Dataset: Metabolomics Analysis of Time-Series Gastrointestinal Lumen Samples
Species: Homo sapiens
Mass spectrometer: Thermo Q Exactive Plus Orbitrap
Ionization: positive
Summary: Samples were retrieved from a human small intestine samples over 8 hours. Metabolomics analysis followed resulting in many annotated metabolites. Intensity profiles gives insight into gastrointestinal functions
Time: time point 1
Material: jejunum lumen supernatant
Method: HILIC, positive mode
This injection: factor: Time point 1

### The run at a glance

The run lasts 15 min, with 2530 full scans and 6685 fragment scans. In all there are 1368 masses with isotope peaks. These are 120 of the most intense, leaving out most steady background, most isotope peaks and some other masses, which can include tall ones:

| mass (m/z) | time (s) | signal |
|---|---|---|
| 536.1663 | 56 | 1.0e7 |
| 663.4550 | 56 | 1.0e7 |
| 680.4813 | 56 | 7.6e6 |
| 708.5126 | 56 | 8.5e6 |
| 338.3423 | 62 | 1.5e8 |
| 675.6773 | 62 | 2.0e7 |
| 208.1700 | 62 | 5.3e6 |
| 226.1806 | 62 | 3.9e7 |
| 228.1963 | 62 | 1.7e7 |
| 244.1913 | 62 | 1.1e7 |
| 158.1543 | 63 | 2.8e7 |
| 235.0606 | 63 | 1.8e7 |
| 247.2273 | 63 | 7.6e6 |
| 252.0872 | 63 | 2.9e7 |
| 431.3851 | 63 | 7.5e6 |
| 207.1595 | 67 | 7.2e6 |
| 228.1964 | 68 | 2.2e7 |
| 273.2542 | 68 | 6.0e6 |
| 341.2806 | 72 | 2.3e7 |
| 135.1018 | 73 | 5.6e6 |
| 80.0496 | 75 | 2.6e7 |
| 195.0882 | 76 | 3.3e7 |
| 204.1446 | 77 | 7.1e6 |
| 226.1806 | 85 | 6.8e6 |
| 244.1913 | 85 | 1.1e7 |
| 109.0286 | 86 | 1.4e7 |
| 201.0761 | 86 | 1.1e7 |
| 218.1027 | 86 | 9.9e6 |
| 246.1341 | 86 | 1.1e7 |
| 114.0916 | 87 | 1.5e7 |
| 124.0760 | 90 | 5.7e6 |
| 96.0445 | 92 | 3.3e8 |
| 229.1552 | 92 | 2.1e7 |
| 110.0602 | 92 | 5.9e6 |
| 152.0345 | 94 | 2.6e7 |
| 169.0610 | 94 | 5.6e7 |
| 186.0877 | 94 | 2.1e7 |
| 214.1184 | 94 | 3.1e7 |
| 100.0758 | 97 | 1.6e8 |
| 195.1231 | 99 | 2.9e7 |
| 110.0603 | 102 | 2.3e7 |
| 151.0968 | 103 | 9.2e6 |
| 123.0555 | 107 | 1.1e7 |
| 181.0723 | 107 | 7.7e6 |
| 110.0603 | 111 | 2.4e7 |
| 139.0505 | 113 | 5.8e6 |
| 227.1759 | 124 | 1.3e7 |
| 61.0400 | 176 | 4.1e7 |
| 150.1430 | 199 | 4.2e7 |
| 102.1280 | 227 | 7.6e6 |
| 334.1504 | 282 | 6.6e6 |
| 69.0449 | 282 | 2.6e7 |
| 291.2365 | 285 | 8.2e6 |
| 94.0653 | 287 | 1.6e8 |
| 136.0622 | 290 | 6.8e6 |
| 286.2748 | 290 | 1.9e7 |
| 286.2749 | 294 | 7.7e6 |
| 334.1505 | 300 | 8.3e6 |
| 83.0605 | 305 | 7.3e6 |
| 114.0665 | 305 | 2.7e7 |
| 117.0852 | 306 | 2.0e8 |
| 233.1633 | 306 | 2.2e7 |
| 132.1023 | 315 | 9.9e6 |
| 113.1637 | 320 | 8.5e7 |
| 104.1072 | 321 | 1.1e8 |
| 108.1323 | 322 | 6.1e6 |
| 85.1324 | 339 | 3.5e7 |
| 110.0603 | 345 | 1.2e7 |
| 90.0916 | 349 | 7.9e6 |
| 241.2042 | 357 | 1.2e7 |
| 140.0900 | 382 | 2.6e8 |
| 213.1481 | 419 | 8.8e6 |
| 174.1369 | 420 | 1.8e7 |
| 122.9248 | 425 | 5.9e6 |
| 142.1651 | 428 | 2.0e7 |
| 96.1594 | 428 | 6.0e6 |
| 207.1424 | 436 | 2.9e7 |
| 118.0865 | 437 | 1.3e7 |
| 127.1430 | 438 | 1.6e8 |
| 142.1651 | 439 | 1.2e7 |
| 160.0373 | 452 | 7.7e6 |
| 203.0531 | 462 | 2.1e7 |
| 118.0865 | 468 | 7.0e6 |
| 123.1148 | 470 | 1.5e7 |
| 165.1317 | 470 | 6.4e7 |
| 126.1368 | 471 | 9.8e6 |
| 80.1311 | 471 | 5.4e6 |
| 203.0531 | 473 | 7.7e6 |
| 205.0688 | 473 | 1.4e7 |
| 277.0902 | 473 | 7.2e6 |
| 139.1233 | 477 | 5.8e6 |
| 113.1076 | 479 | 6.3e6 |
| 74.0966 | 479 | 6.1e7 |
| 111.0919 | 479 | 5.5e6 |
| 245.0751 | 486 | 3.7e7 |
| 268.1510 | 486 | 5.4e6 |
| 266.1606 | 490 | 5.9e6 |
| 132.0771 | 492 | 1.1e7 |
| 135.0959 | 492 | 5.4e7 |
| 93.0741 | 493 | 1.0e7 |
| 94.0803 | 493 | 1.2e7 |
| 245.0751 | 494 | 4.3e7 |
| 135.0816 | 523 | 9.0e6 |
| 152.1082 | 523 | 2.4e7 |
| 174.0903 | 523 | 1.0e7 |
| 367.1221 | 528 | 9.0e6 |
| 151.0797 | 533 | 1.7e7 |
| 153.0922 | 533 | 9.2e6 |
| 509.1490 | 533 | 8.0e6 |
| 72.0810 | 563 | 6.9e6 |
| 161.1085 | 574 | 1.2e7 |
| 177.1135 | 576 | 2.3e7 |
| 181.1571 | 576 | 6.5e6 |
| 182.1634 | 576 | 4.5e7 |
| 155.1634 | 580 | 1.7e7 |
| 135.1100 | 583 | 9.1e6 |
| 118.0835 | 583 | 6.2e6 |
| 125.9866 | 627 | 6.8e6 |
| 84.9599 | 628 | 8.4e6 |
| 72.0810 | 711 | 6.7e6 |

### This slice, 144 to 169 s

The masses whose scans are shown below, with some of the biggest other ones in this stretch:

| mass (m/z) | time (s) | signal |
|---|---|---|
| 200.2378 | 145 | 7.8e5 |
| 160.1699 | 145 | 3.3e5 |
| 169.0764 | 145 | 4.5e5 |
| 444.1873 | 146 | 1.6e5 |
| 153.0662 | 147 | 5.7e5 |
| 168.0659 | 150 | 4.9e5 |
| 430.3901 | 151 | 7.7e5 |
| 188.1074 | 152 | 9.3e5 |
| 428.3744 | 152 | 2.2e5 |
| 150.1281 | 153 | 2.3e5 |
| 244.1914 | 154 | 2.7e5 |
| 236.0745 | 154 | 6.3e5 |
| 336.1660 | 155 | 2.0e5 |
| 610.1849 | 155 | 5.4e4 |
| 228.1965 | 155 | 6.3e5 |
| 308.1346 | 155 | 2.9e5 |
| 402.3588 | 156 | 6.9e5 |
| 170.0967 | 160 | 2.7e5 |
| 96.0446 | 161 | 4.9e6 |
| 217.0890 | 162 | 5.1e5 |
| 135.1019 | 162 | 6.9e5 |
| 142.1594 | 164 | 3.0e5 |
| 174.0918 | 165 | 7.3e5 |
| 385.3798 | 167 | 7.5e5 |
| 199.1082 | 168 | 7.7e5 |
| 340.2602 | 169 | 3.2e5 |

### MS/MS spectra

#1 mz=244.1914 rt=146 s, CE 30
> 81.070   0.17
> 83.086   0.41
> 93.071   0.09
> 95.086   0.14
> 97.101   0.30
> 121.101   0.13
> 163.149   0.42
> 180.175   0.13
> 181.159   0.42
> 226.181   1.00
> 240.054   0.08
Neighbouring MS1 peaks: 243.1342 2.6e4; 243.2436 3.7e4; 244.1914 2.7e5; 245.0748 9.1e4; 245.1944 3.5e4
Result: C13H26NO3+; most likely C13H25NO3 as [M+H]+. No structure assigned. (p = 0.96). Class: Fatty Acyls.
Candidates for C13H25NO3 [M+H]+, with the chance of each:
- 0.16 12-formamidododecanoic acid, O=CNCCCCCCCCCCCC(=O)O
- 0.09 N-Undecanoylglycine, CCCCCCCCCCC(=O)NCC(=O)O
- 0.03 13-amino-13-oxotridecanoic acid, NC(=O)CCCCCCCCCCCC(=O)O (in silico)
- 0.72 none of these
Peak assignments:
- 81.070 C6H9+ (C7H17NO3 lost)
- 83.086 C6H11+ (C7H15NO3 lost)
- 93.071 C7H9+
- 95.086 C7H11+ (C6H15NO3 lost)
- 97.101 C7H13+ (C6H13NO3 lost)
- 121.101 C9H13+
- 163.149 C12H19+
- 180.175 C12H22N+ (CH2O2 + H2O lost)
- 181.159 C12H21O+ (CH5NO2 lost)
- 226.181 C13H24NO2+ (H2O lost)

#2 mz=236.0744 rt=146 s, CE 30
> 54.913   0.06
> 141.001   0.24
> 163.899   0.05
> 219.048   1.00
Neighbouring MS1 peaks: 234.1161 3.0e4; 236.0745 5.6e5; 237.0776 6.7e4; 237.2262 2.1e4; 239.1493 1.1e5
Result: Composition C12H14NO2S+; not identified further. (p = 0.92).
Peak assignments:
- 141.001 C6H5O2S+ (C6H9N lost)
- 219.048 C12H11O2S+ (NH3 lost)

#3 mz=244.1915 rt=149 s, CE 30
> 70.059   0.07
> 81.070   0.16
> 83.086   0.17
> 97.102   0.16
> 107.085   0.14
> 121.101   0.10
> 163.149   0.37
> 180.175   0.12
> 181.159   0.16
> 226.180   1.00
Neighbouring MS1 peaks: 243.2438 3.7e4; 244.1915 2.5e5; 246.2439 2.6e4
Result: C13H26NO3+; most likely C13H25NO3 as [M+H]+. No structure assigned. (p = 0.96).
Candidates for C13H25NO3 [M+H]+, with the chance of each:
- 0.16 12-formamidododecanoic acid, O=CNCCCCCCCCCCCC(=O)O
- 0.09 N-Undecanoylglycine, CCCCCCCCCCC(=O)NCC(=O)O
- 0.03 13-amino-13-oxotridecanoic acid, NC(=O)CCCCCCCCCCCC(=O)O (in silico)
- 0.72 none of these
Peak assignments:
- 81.070 C6H9+ (C7H17NO3 lost)
- 83.086 C6H11+ (C7H15NO3 lost)
- 97.102 C7H13+ (C6H13NO3 lost)
- 107.085 C8H11+
- 121.101 C9H13+
- 163.149 C12H19+
- 180.175 C12H22N+ (CH2O2 + H2O lost)
- 181.159 C12H21O+ (CH5NO2 lost)
- 226.180 C13H24NO2+ (H2O lost)

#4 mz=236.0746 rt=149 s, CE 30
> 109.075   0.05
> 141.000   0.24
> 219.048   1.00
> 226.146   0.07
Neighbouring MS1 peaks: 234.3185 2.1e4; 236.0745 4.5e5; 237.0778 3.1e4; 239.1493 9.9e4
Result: Best ion formula, uncertain: C12H14NO2S+. (p = 0.90).
Peak assignments:
- 141.000 C6H5O2S+ (C6H9N lost)
- 219.048 C12H11O2S+ (NH3 lost)

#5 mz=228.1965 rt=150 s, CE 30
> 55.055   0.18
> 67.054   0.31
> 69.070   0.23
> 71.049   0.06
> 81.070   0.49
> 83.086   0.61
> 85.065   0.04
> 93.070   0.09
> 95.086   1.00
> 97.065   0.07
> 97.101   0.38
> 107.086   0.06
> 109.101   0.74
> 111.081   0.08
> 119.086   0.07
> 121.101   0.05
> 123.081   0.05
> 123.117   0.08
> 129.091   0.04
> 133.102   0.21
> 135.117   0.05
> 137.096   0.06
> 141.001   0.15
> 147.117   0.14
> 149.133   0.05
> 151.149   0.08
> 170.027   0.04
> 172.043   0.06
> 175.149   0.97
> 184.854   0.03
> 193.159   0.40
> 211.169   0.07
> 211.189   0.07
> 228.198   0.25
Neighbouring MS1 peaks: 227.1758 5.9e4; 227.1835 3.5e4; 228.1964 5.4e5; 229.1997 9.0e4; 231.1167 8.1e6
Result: Composition C13H26NO2+; not identified further. (p = 1.00).
Peak assignments:
- 55.055 C4H7+ (C9H19NO2 lost)
- 67.054 C5H7+ (C8H19NO2 lost)
- 69.070 C5H9+ (C8H17NO2 lost)
- 71.049 C4H7O+ (C9H19NO lost)
- 81.070 C6H9+ (C7H17NO2 lost)
- 83.086 C6H11+ (C7H15NO2 lost)
- 85.065 C5H9O+ (C8H17NO lost)
- 93.070 C7H9+
- 95.086 C7H11+ (C6H15NO2 lost)
- 97.065 C6H9O+ (C7H17NO lost)
- 97.101 C7H13+ (C6H13NO2 lost)
- 107.086 C8H11+
- 109.101 C8H13+ (C5H13NO2 lost)
- 111.081 C7H11O+ (C6H15NO lost)
- 119.086 C9H11+
- 121.101 C9H13+
- 123.081 C8H11O+
- 123.117 C9H15+ (C4H11NO2 lost)
- 129.091 C7H13O2+ (C6H13N lost)
- 133.102 C10H13+
- 135.117 C10H15+
- 147.117 C11H15+
- 149.133 C11H17+
- 151.149 C11H19+ (C2H7NO2 lost)
- 175.149 C13H19+ (2 H2O + NH3 lost)
- 193.159 C13H21O+ (H2O + NH3 lost)
- 211.169 C13H23O2+ (NH3 lost)
- 228.198 C13H26NO2+ precursor

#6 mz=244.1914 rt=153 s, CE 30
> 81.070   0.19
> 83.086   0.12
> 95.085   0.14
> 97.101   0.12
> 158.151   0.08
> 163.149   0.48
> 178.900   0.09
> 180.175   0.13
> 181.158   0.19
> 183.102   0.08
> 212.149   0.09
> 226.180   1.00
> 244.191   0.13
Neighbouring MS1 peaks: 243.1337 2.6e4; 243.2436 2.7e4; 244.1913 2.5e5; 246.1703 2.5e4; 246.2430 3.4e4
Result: C13H26NO3+; most likely C13H25NO3 as [M+H]+. No structure assigned. (p = 0.95).
Candidates for C13H25NO3 [M+H]+, with the chance of each:
- 0.16 12-formamidododecanoic acid, O=CNCCCCCCCCCCCC(=O)O
- 0.09 N-Undecanoylglycine, CCCCCCCCCCC(=O)NCC(=O)O
- 0.03 13-amino-13-oxotridecanoic acid, NC(=O)CCCCCCCCCCCC(=O)O (in silico)
- 0.72 none of these
Peak assignments:
- 81.070 C6H9+ (C7H17NO3 lost)
- 83.086 C6H11+ (C7H15NO3 lost)
- 95.085 C7H11+ (C6H15NO3 lost)
- 97.101 C7H13+ (C6H13NO3 lost)
- 163.149 C12H19+
- 180.175 C12H22N+ (CH2O2 + H2O lost)
- 181.158 C12H21O+ (CH5NO2 lost)
- 226.180 C13H24NO2+ (H2O lost)
- 244.191 C13H26NO3+ precursor

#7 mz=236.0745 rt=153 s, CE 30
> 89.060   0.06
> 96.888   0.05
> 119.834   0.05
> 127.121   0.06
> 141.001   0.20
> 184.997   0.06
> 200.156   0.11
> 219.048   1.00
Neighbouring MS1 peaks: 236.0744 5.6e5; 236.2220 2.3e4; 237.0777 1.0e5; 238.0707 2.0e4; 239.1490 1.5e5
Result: Composition C12H14NO2S+; not identified further. (p = 0.99).
Peak assignments:
- 141.001 C6H5O2S+ (C6H9N lost)
- 219.048 C12H11O2S+ (NH3 lost)

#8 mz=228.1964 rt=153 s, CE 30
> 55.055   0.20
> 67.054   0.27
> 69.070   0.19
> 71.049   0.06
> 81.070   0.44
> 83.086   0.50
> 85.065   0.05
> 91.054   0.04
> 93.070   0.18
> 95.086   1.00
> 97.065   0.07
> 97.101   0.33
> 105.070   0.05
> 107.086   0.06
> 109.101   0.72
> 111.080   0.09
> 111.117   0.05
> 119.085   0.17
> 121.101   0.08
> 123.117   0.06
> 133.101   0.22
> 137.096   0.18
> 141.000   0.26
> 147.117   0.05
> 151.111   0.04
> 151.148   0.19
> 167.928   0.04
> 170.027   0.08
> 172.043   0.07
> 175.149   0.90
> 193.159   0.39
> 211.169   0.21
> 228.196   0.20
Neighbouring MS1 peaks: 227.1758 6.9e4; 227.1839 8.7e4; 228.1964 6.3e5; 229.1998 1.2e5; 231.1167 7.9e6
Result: Composition C13H26NO2+; not identified further. (p = 1.00).
Peak assignments:
- 55.055 C4H7+ (C9H19NO2 lost)
- 67.054 C5H7+ (C8H19NO2 lost)
- 69.070 C5H9+ (C8H17NO2 lost)
- 71.049 C4H7O+ (C9H19NO lost)
- 81.070 C6H9+ (C7H17NO2 lost)
- 83.086 C6H11+ (C7H15NO2 lost)
- 85.065 C5H9O+ (C8H17NO lost)
- 93.070 C7H9+
- 95.086 C7H11+ (C6H15NO2 lost)
- 97.065 C6H9O+ (C7H17NO lost)
- 97.101 C7H13+ (C6H13NO2 lost)
- 105.070 C8H9+
- 107.086 C8H11+
- 109.101 C8H13+ (C5H13NO2 lost)
- 111.080 C7H11O+ (C6H15NO lost)
- 111.117 C8H15+ (C5H11NO2 lost)
- 119.085 C9H11+
- 121.101 C9H13+
- 123.117 C9H15+ (C4H11NO2 lost)
- 133.101 C10H13+
- 147.117 C11H15+
- 151.148 C11H19+ (C2H7NO2 lost)
- 175.149 C13H19+ (2 H2O + NH3 lost)
- 193.159 C13H21O+ (H2O + NH3 lost)
- 211.169 C13H23O2+ (NH3 lost)
- 228.196 C13H26NO2+ precursor

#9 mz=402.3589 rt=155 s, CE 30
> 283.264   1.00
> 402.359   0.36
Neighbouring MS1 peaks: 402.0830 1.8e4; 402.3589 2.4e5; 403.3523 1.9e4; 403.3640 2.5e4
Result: Best ion formula, uncertain: C23H48NO4+. (p = 0.77).
Peak assignments:
- 283.264 C18H35O2+ (C5H13NO2 lost)
- 402.359 C23H48NO4+ precursor

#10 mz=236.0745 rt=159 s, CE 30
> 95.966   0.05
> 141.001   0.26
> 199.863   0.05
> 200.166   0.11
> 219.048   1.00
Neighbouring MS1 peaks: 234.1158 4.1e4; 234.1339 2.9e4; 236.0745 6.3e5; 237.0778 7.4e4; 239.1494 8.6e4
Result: Best ion formula, uncertain: C12H14NO2S+. (p = 0.89).
Peak assignments:
- 141.001 C6H5O2S+ (C6H9N lost)
- 219.048 C12H11O2S+ (NH3 lost)

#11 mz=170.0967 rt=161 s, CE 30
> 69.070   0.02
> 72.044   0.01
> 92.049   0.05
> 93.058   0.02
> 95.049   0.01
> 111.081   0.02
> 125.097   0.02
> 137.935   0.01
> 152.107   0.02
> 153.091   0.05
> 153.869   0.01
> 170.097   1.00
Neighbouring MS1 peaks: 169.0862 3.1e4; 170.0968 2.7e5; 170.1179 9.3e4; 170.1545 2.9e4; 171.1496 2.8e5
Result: Composition C12H12N+; not identified further. Possibly formed in the source.

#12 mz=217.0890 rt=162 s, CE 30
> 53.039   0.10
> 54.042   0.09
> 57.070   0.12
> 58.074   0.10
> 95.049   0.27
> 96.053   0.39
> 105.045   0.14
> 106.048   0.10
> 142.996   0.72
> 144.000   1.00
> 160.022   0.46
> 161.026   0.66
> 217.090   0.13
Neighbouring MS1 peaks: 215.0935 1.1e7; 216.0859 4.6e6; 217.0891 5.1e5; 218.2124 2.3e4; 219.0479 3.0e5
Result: Probably not a sample metabolite as such: magnesium adduct ion, MgC4H16N3O4Na+. (p = 0.55)

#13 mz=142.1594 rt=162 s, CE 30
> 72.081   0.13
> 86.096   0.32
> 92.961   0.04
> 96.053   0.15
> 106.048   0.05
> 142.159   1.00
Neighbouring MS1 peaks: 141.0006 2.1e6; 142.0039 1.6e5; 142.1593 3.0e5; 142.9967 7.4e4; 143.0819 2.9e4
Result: Composition C9H20N+; not identified further. (p = 1.00).
Peak assignments:
- 72.081 C4H10N+ (C5H10 lost)
- 86.096 C5H12N+ (C4H8 lost)
- 142.159 C9H20N+ precursor

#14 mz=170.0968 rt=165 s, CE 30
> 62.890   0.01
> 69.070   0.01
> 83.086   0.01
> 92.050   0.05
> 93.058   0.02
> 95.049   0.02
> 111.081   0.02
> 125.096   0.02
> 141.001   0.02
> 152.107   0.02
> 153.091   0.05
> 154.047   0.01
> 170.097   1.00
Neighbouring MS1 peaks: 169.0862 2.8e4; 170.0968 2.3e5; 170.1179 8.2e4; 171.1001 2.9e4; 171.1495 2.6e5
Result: Composition C12H12N+; not identified further. Possibly formed in the source.

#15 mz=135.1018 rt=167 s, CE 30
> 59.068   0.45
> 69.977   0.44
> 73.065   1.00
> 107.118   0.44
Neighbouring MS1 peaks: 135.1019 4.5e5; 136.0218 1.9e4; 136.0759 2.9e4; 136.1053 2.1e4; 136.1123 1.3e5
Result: C6H15O3+; most likely C6H14O3 as [M+H]+. No structure assigned. Some main peaks are unassigned, so the spectrum may be mixed.

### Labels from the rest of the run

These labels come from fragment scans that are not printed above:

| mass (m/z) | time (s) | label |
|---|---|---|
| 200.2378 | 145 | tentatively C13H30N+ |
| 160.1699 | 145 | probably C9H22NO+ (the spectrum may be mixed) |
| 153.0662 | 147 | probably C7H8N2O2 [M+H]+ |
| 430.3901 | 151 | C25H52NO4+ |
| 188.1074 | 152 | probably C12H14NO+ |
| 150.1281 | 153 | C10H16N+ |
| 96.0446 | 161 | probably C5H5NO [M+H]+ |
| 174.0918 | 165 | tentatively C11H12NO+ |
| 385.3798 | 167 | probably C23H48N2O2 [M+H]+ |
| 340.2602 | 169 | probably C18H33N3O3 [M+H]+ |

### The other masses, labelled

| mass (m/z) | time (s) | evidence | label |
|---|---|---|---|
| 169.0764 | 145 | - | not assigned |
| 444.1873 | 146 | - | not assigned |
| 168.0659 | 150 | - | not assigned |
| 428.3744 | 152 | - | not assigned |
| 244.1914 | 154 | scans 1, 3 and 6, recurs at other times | probably C13H25NO3 [M+H]+ (perhaps background, or a peak's tail) |
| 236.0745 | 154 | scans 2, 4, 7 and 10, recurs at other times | C12H14NO2S+ (perhaps background, or a peak's tail) |
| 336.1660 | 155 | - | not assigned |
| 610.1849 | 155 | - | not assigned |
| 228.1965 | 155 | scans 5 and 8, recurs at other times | C13H26NO2+ (perhaps background, or a peak's tail) |
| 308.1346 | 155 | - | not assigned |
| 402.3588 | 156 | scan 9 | tentatively C23H48NO4+ |
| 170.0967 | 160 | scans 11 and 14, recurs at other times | probably C12H12N+ (perhaps background, or a peak's tail) |
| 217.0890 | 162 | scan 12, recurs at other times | probably a magnesium adduct ion (perhaps background, or a peak's tail) |
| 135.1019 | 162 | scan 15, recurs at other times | probably C6H14O3 [M+H]+ (the spectrum may be mixed) (perhaps background, or a peak's tail) |
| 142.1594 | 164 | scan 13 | C9H20N+ |
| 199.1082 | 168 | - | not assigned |